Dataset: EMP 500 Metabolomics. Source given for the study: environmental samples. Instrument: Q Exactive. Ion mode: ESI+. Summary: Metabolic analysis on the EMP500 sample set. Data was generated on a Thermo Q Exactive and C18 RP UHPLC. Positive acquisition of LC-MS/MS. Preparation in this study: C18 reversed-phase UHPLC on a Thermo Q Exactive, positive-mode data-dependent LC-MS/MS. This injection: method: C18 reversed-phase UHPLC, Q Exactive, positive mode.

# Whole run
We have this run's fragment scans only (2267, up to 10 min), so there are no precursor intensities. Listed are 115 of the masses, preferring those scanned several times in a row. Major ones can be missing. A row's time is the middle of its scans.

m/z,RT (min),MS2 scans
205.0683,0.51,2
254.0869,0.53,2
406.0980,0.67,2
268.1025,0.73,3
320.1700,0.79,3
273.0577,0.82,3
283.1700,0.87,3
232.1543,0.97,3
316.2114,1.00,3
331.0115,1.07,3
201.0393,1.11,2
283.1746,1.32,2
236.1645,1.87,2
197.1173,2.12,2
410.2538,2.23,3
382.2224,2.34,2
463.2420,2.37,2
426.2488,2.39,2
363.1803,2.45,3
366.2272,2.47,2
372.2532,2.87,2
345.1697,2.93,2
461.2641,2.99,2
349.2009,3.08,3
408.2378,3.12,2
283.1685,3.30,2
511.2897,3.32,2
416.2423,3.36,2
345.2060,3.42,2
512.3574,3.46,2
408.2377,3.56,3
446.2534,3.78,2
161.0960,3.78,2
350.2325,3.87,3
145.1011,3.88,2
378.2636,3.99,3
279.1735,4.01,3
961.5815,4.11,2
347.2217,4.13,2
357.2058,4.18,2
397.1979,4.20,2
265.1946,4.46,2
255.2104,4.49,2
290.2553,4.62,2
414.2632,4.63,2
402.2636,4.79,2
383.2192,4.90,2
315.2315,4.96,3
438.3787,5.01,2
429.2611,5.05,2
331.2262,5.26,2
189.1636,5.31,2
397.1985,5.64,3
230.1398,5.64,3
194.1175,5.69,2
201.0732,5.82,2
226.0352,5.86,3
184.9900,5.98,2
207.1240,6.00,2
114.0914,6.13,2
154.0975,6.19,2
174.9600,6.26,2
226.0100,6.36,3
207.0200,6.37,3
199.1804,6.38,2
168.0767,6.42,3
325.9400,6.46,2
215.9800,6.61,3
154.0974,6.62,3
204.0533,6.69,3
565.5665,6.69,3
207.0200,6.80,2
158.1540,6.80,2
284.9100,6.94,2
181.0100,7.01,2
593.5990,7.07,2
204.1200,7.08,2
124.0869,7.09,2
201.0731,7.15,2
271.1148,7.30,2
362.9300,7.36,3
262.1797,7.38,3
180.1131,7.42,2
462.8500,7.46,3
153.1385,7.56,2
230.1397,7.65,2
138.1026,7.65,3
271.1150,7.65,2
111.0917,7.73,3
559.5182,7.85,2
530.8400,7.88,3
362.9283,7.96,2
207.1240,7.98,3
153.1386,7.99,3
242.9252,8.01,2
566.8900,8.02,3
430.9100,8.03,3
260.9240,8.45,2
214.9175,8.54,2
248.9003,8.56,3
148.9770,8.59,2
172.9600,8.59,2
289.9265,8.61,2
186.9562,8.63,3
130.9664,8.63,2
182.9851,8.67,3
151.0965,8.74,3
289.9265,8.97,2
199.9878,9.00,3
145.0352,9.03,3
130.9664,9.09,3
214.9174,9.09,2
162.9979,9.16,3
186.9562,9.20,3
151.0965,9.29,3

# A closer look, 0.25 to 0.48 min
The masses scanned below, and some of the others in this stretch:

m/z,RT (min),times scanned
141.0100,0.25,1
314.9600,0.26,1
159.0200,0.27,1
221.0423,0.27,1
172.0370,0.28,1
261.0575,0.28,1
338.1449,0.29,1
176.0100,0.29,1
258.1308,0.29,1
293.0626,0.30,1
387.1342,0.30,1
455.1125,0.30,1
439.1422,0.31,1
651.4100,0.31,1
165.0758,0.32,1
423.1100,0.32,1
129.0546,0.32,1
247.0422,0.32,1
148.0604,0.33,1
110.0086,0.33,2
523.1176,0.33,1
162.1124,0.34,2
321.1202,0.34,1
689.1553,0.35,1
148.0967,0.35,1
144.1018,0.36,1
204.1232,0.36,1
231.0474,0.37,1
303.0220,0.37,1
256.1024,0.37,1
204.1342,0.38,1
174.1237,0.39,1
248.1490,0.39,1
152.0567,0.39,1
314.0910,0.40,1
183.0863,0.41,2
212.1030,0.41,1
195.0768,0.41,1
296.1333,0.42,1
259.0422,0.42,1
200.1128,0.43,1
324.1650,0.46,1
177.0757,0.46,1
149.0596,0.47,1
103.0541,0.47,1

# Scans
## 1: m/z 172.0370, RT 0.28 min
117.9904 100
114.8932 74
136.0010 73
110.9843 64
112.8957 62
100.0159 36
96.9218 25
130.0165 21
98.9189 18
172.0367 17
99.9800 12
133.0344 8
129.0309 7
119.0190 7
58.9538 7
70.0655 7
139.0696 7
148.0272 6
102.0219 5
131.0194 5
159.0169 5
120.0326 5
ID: Ion formula C5H11KNO3+; adduct and structure open. This ion alone may not settle the call. Some main peaks are unassigned, so the spectrum may be mixed.

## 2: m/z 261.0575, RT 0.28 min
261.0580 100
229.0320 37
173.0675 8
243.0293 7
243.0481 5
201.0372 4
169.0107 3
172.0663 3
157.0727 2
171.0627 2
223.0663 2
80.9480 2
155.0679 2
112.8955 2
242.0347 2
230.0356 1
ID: Best ion formula, uncertain: C8H14NaO8+.
Assigned peaks: 155.0679 = C6H12NaO3+; 169.0107 = C5H6NaO5+ (C3H8O3 lost); 171.0627 = C6H12NaO4+ (C2H2O4 lost); 201.0372 = C6H10NaO6+ (C2H4O2 lost); 229.0320 = C7H10NaO7+ (CH4O lost); 243.0481 = C8H12NaO7+ (H2O lost); 261.0580 = precursor

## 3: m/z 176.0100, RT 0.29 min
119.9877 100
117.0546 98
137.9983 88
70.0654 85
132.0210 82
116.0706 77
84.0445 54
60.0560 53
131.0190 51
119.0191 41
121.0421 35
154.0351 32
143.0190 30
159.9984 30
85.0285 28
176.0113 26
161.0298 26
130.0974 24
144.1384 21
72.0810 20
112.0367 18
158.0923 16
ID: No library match. No formula scored well. Neutral losses: CO2 to 132.0210. Fragments with one fitting formula: 85.0285 C4H5O2+, 84.0445 C4H6NO+.

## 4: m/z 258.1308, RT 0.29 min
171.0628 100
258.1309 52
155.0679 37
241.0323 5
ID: Best ion formula, uncertain: C10H21NNaO5+.
Assigned peaks: 155.0679 = C6H12NaO3+; 171.0628 = C6H12NaO4+ (C4H9NO lost); 258.1309 = precursor

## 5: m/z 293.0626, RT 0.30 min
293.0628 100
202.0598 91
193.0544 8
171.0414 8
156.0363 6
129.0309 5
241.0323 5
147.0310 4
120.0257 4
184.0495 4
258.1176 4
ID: Best ion formula, uncertain: C12H14NaO7+. This ion alone may not settle the call.
Assigned peaks: 129.0309 = C7H6NaO+; 171.0414 = C9H8NaO2+; 202.0598 = C10H11NaO3+•; 241.0323 = C8H10NaO7+ (C4H4 lost); 293.0628 = precursor

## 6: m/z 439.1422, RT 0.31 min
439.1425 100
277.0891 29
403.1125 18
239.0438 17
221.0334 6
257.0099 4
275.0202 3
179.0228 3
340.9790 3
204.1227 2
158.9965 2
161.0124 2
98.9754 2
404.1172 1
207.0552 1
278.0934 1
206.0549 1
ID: Best ion formula, uncertain: C15H28NaO13+. A better scan would help confirm this.

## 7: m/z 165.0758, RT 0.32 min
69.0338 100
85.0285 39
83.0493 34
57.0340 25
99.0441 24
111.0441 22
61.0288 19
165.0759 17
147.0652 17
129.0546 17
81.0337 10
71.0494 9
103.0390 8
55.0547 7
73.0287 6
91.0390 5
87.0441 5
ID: Ion formula C6H13O5+; adduct and structure open. Likely class: Organooxygen compounds.
Assigned peaks: 55.0547 = C4H7+; 57.0340 = C3H5O+; 61.0288 = C2H5O2+; 69.0338 = C4H5O+; 71.0494 = C4H7O+ (C2H6O4 lost); 73.0287 = C3H5O2+ (C3H8O3 lost); 81.0337 = C5H5O+; 83.0493 = C5H7O+; 85.0285 = C4H5O2+; 87.0441 = C4H7O2+ (C2H6O3 lost); 91.0390 = C3H7O3+ (C3H6O2 lost); 99.0441 = C5H7O2+; 103.0390 = C4H7O3+ (C2H6O2 lost); 111.0441 = C6H7O2+ (3 H2O lost); 129.0546 = C6H9O3+ (2 H2O lost); 147.0652 = C6H11O4+ (H2O lost); 165.0759 = precursor

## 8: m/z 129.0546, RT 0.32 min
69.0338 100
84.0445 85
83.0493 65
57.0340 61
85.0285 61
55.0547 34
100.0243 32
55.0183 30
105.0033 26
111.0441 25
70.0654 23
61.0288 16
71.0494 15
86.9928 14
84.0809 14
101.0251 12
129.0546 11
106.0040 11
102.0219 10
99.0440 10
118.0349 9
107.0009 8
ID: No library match. No formula scored well. Neutral losses: H2O to 111.0441, CH2O2 to 83.0493, C2H4O2 to 69.0338, C2H2O3 to 55.0547. Fragments with one fitting formula: 85.0285 C4H5O2+, 84.0445 C4H6NO+, 71.0494 C4H7O+, 69.0338 C4H5O+, 61.0288 C2H5O2+, 57.0340 C3H5O+, 55.0547 C4H7+, 55.0183 C3H3O+.

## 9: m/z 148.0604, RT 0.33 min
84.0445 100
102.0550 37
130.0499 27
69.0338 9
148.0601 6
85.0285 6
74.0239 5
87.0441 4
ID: C5H9NO4, seen as [M+H]+. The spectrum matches glutamic acid, NC(CCC(=O)O)C(=O)O (MSI level 2).
Assigned peaks: 84.0445 = C4H6NO+ (CH2O2 + H2O lost); 85.0285 = C4H5O2+ (CH5NO2 lost); 102.0550 = C4H8NO2+ (CH2O2 lost); 130.0499 = C5H8NO3+ (H2O lost); 148.0601 = precursor

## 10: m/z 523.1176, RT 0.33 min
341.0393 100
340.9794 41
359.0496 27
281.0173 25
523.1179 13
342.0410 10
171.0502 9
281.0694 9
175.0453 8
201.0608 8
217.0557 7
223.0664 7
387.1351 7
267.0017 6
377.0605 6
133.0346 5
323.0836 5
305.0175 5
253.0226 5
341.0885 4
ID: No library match. No formula scored well.

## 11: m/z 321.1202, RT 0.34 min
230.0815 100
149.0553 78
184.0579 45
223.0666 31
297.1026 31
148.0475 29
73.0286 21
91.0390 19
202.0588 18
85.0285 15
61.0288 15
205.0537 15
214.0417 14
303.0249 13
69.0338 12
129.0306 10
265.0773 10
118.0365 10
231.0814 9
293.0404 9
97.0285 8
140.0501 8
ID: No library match. No formula scored well. Fragments with one fitting formula: 91.0390 C3H7O3+, 85.0285 C4H5O2+, 73.0286 C3H5O2+, 69.0338 C4H5O+, 61.0288 C2H5O2+.

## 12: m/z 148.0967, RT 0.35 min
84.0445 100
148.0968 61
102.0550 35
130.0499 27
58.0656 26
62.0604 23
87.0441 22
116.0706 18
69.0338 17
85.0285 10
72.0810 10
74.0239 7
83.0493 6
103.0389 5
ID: Ion formula C6H14NO3+; adduct and structure open.
Assigned peaks: 58.0656 = C3H8N+ (C3H6O3 lost); 62.0604 = C2H8NO+ (C4H6O2 lost); 69.0338 = C4H5O+; 72.0810 = C4H10N+ (C2H4O3 lost); 74.0239 = C2H4NO2+ (C4H10O lost); 83.0493 = C5H7O+; 84.0445 = C4H6NO+; 85.0285 = C4H5O2+; 87.0441 = C4H7O2+ (C2H7NO lost); 102.0550 = C4H8NO2+ (C2H6O lost); 103.0389 = C4H7O3+ (C2H7N lost); 116.0706 = C5H10NO2+ (CH4O lost); 148.0968 = precursor

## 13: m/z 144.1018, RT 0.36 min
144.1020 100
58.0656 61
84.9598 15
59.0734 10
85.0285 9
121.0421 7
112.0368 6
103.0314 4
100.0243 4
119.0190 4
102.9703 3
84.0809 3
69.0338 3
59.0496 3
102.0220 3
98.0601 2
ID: Ion formula C7H14NO2+; adduct and structure open.
Assigned peaks: 58.0656 = C3H8N+ (C4H6O2 lost); 59.0496 = C3H7O+ (C4H7NO lost); 69.0338 = C4H5O+ (C3H9NO lost); 84.0809 = C5H10N+ (C2H4O2 lost); 85.0285 = C4H5O2+ (C3H9N lost); 98.0601 = C5H8NO+ (C2H6O lost); 144.1020 = precursor

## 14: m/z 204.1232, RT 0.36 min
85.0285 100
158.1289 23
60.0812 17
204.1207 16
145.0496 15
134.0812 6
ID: Level 2: Acetylcarnitine | C9H18NO4 | [M]+ | CC(=O)OC(CC(=O)O)C[N+](C)(C)C In shorthand, CAR 2:0. Isomers are not excluded. Compound class: Lipids and lipid-like molecules > Fatty Acyls.
Assigned peaks: 60.0812 = C3H10N+ protonated trimethylamine; 85.0285 = C4H5O2+ acylcarnitine marker; 145.0496 = C6H9O4+ (*CC(CC(=O)O)OC(C)=O); 204.1207 = precursor

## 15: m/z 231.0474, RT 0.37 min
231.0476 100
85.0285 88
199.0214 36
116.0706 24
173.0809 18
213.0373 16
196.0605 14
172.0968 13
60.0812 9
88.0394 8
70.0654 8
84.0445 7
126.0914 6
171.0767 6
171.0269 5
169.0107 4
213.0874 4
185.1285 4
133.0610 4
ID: Best ion formula, uncertain: C7H12NaO7+.
Assigned peaks: 85.0285 = C4H5O2+; 169.0107 = C5H6NaO5+ (C2H6O2 lost); 171.0269 = C5H8NaO5+ (C2H4O2 lost); 199.0214 = C6H8NaO6+ (CH4O lost); 213.0373 = C7H10NaO6+ (H2O lost); 231.0476 = precursor

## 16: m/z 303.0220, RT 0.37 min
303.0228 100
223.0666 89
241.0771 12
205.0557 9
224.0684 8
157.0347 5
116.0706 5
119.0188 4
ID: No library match. No formula scored well. Neutral losses: SO3 to 223.0666.

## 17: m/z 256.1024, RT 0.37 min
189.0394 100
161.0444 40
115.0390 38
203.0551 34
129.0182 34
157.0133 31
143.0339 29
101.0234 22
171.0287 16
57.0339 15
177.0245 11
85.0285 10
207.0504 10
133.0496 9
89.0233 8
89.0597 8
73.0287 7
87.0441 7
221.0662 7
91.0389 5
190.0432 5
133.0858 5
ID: Likely formula C8H14O8 ([M+NH4]+, ion C8H18NO8+).
Assigned peaks: 57.0339 = C3H5O+; 73.0287 = C3H5O2+; 85.0285 = C4H5O2+; 87.0441 = C4H7O2+; 89.0233 = C3H5O3+; 89.0597 = C4H9O2+; 91.0389 = C3H7O3+; 101.0234 = C4H5O3+; 115.0390 = C5H7O3+; 129.0182 = C5H5O4+; 133.0496 = C5H9O4+; 133.0858 = C6H13O3+; 143.0339 = C6H7O4+; 157.0133 = C6H5O5+; 161.0444 = C6H9O5+; 171.0287 = C7H7O5+; 189.0394 = C7H9O6+; 203.0551 = C8H11O6+ (2 H2O + NH3 lost); 207.0504 = C7H11O7+; 221.0662 = C8H13O7+ (H2O + NH3 lost)

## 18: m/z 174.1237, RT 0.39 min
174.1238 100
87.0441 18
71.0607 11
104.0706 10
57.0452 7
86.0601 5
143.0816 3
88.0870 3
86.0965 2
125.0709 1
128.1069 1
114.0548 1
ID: Likely formula C7H15N3O2 ([M+H]+, ion C7H16N3O2+). Likely class: Carboxylic acids and derivatives.
Assigned peaks: 57.0452 = C2H5N2+; 71.0607 = C3H7N2+; 86.0601 = C4H8NO+ (C3H8N2O lost); 86.0965 = C5H12N+ (C2H4N2O2 lost); 87.0441 = C4H7O2+ (C3H9N3 lost); 88.0870 = C3H10N3+ (C4H6O2 lost); 104.0706 = C4H10NO2+ (C3H6N2 lost); 114.0548 = C5H8NO2+ (C2H8N2 lost); 125.0709 = C6H9N2O+; 143.0816 = C6H11N2O2+ (CH5N lost); 174.1238 = precursor
Ranked candidates for C7H15N3O2 [M+H]+: CN=C(NC)NCCCC(=O)O (in silico): 21%; something else: 79%

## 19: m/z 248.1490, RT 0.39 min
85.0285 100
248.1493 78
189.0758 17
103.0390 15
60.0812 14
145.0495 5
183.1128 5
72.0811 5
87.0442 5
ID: [M+H]+ of CAR 4:0;O, C11H21NO5; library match, given at the level the spectrum supports. Only the carbons, unsaturation and extra oxygens of the chain are known. (acylcarnitine).
Assigned peaks: 60.0812 = C3H10N+; 85.0285 = C4H5O2+; 103.0390 = C4H7O3+; 189.0758 = C8H13O5+ (C3H9N lost); 248.1493 = precursor

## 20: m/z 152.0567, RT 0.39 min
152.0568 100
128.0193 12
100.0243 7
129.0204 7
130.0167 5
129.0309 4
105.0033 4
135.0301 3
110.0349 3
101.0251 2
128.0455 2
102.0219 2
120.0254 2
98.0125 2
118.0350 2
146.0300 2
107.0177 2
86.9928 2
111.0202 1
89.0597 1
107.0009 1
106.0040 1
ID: Ion formula C5H6N5O+; adduct and structure open.

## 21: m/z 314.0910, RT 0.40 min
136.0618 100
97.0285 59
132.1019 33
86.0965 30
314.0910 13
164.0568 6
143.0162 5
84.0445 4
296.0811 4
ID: [M+H]+ of C11H15N5O4S; best candidate, uncertain: 5'-Deoxy-5'-(methylsulfinyl)adenosine, C[S+]([O-])CC1OC(n2cnc3c(N)ncnc32)C(O)C1O. Likely class: 5'-deoxyribonucleosides.
Assigned peaks: 84.0445 = C4H6NO+; 86.0965 = C5H12N+; 97.0285 = C5H5O2+; 136.0618 = C5H6N5+; 143.0162 = C6H7O2S+; 164.0568 = C6H6N5O+; 296.0811 = C11H14N5O3S+ (H2O lost); 314.0910 = precursor
Ranked candidates for C11H15N5O4S [M+H]+: 5'-Deoxy-5'-(methylsulfinyl)adenosine, C[S+]([O-])CC1OC(n2cnc3c(N)ncnc32)C(O)C1O: 60%; something else: 40%

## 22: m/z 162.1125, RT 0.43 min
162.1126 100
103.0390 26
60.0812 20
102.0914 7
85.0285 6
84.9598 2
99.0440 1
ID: Ion formula C7H16NO3+; adduct and structure open.
Assigned peaks: 60.0812 = C3H10N+; 85.0285 = C4H5O2+; 99.0440 = C5H7O2+; 102.0914 = C5H12NO+ (C2H4O2 lost); 103.0390 = C4H7O3+ (C3H9N lost); 162.1126 = precursor

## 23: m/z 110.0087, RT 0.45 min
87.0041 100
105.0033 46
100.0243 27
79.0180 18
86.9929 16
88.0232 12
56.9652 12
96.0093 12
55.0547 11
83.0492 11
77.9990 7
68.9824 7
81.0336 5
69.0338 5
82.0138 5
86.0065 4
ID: Likely magnesium adduct ion: MgC3H4NO2+.

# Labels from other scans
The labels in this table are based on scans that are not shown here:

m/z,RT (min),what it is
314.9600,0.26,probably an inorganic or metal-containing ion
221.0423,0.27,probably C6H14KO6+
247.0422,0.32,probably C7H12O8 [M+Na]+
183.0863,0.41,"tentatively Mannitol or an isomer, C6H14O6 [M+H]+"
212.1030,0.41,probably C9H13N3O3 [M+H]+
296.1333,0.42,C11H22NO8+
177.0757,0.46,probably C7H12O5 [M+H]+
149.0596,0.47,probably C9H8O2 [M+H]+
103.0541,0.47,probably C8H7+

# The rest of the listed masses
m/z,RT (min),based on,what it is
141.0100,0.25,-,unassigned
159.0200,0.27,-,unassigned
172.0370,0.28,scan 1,probably C5H11KNO3+ (the spectrum may be mixed)
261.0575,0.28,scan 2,tentatively C8H14NaO8+
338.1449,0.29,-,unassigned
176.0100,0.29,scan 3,unassigned
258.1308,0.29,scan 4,tentatively C10H21NNaO5+
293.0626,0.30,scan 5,tentatively C12H14NaO7+
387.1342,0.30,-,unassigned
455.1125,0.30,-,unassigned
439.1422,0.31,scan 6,tentatively C15H28NaO13+
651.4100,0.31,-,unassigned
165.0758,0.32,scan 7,C6H13O5+
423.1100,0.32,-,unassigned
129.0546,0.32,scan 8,unassigned
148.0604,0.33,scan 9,"putatively glutamic acid, C5H9NO4 [M+H]+"
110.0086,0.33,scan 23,probably a magnesium adduct ion
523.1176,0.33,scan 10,unassigned
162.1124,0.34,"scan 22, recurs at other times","C7H16NO3+ (perhaps background, or a peak's tail)"
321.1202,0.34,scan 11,unassigned
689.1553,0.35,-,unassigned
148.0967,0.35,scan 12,C6H14NO3+
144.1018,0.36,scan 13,C7H14NO2+
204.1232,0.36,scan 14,"putatively Acetylcarnitine, C9H18NO4 [M]+"
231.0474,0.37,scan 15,tentatively C7H12NaO7+
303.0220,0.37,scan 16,unassigned
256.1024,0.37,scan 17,probably C8H14O8 [M+NH4]+
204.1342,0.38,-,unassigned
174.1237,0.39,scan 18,probably C7H15N3O2 [M+H]+
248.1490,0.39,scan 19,"putatively CAR 4:0;O, C11H21NO5 [M+H]+"
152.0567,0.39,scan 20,probably C5H6N5O+
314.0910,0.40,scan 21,"tentatively 5'-Deoxy-5'-(methylsulfinyl)adenosine, C11H15N5O4S [M+H]+"
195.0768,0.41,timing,probably [M+H-NH3]+ of the molecule that gives 212.1030 (C9H13N3O3)
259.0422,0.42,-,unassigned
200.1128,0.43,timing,probably [M+NH4]+ of the molecule that gives 183.0863 (tentatively Mannitol or an isomer)
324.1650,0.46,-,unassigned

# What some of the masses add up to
- At 0.41 min, 2 masses probably come from one molecule, tentatively Mannitol or an isomer (C6H14O6): 183.0863 [M+H]+ and 200.1128 [M+NH4]+.
- At 0.41 min, 2 masses probably come from one molecule, C9H13N3O3: 212.1030 [M+H]+ and 195.0768 [M+H-NH3]+.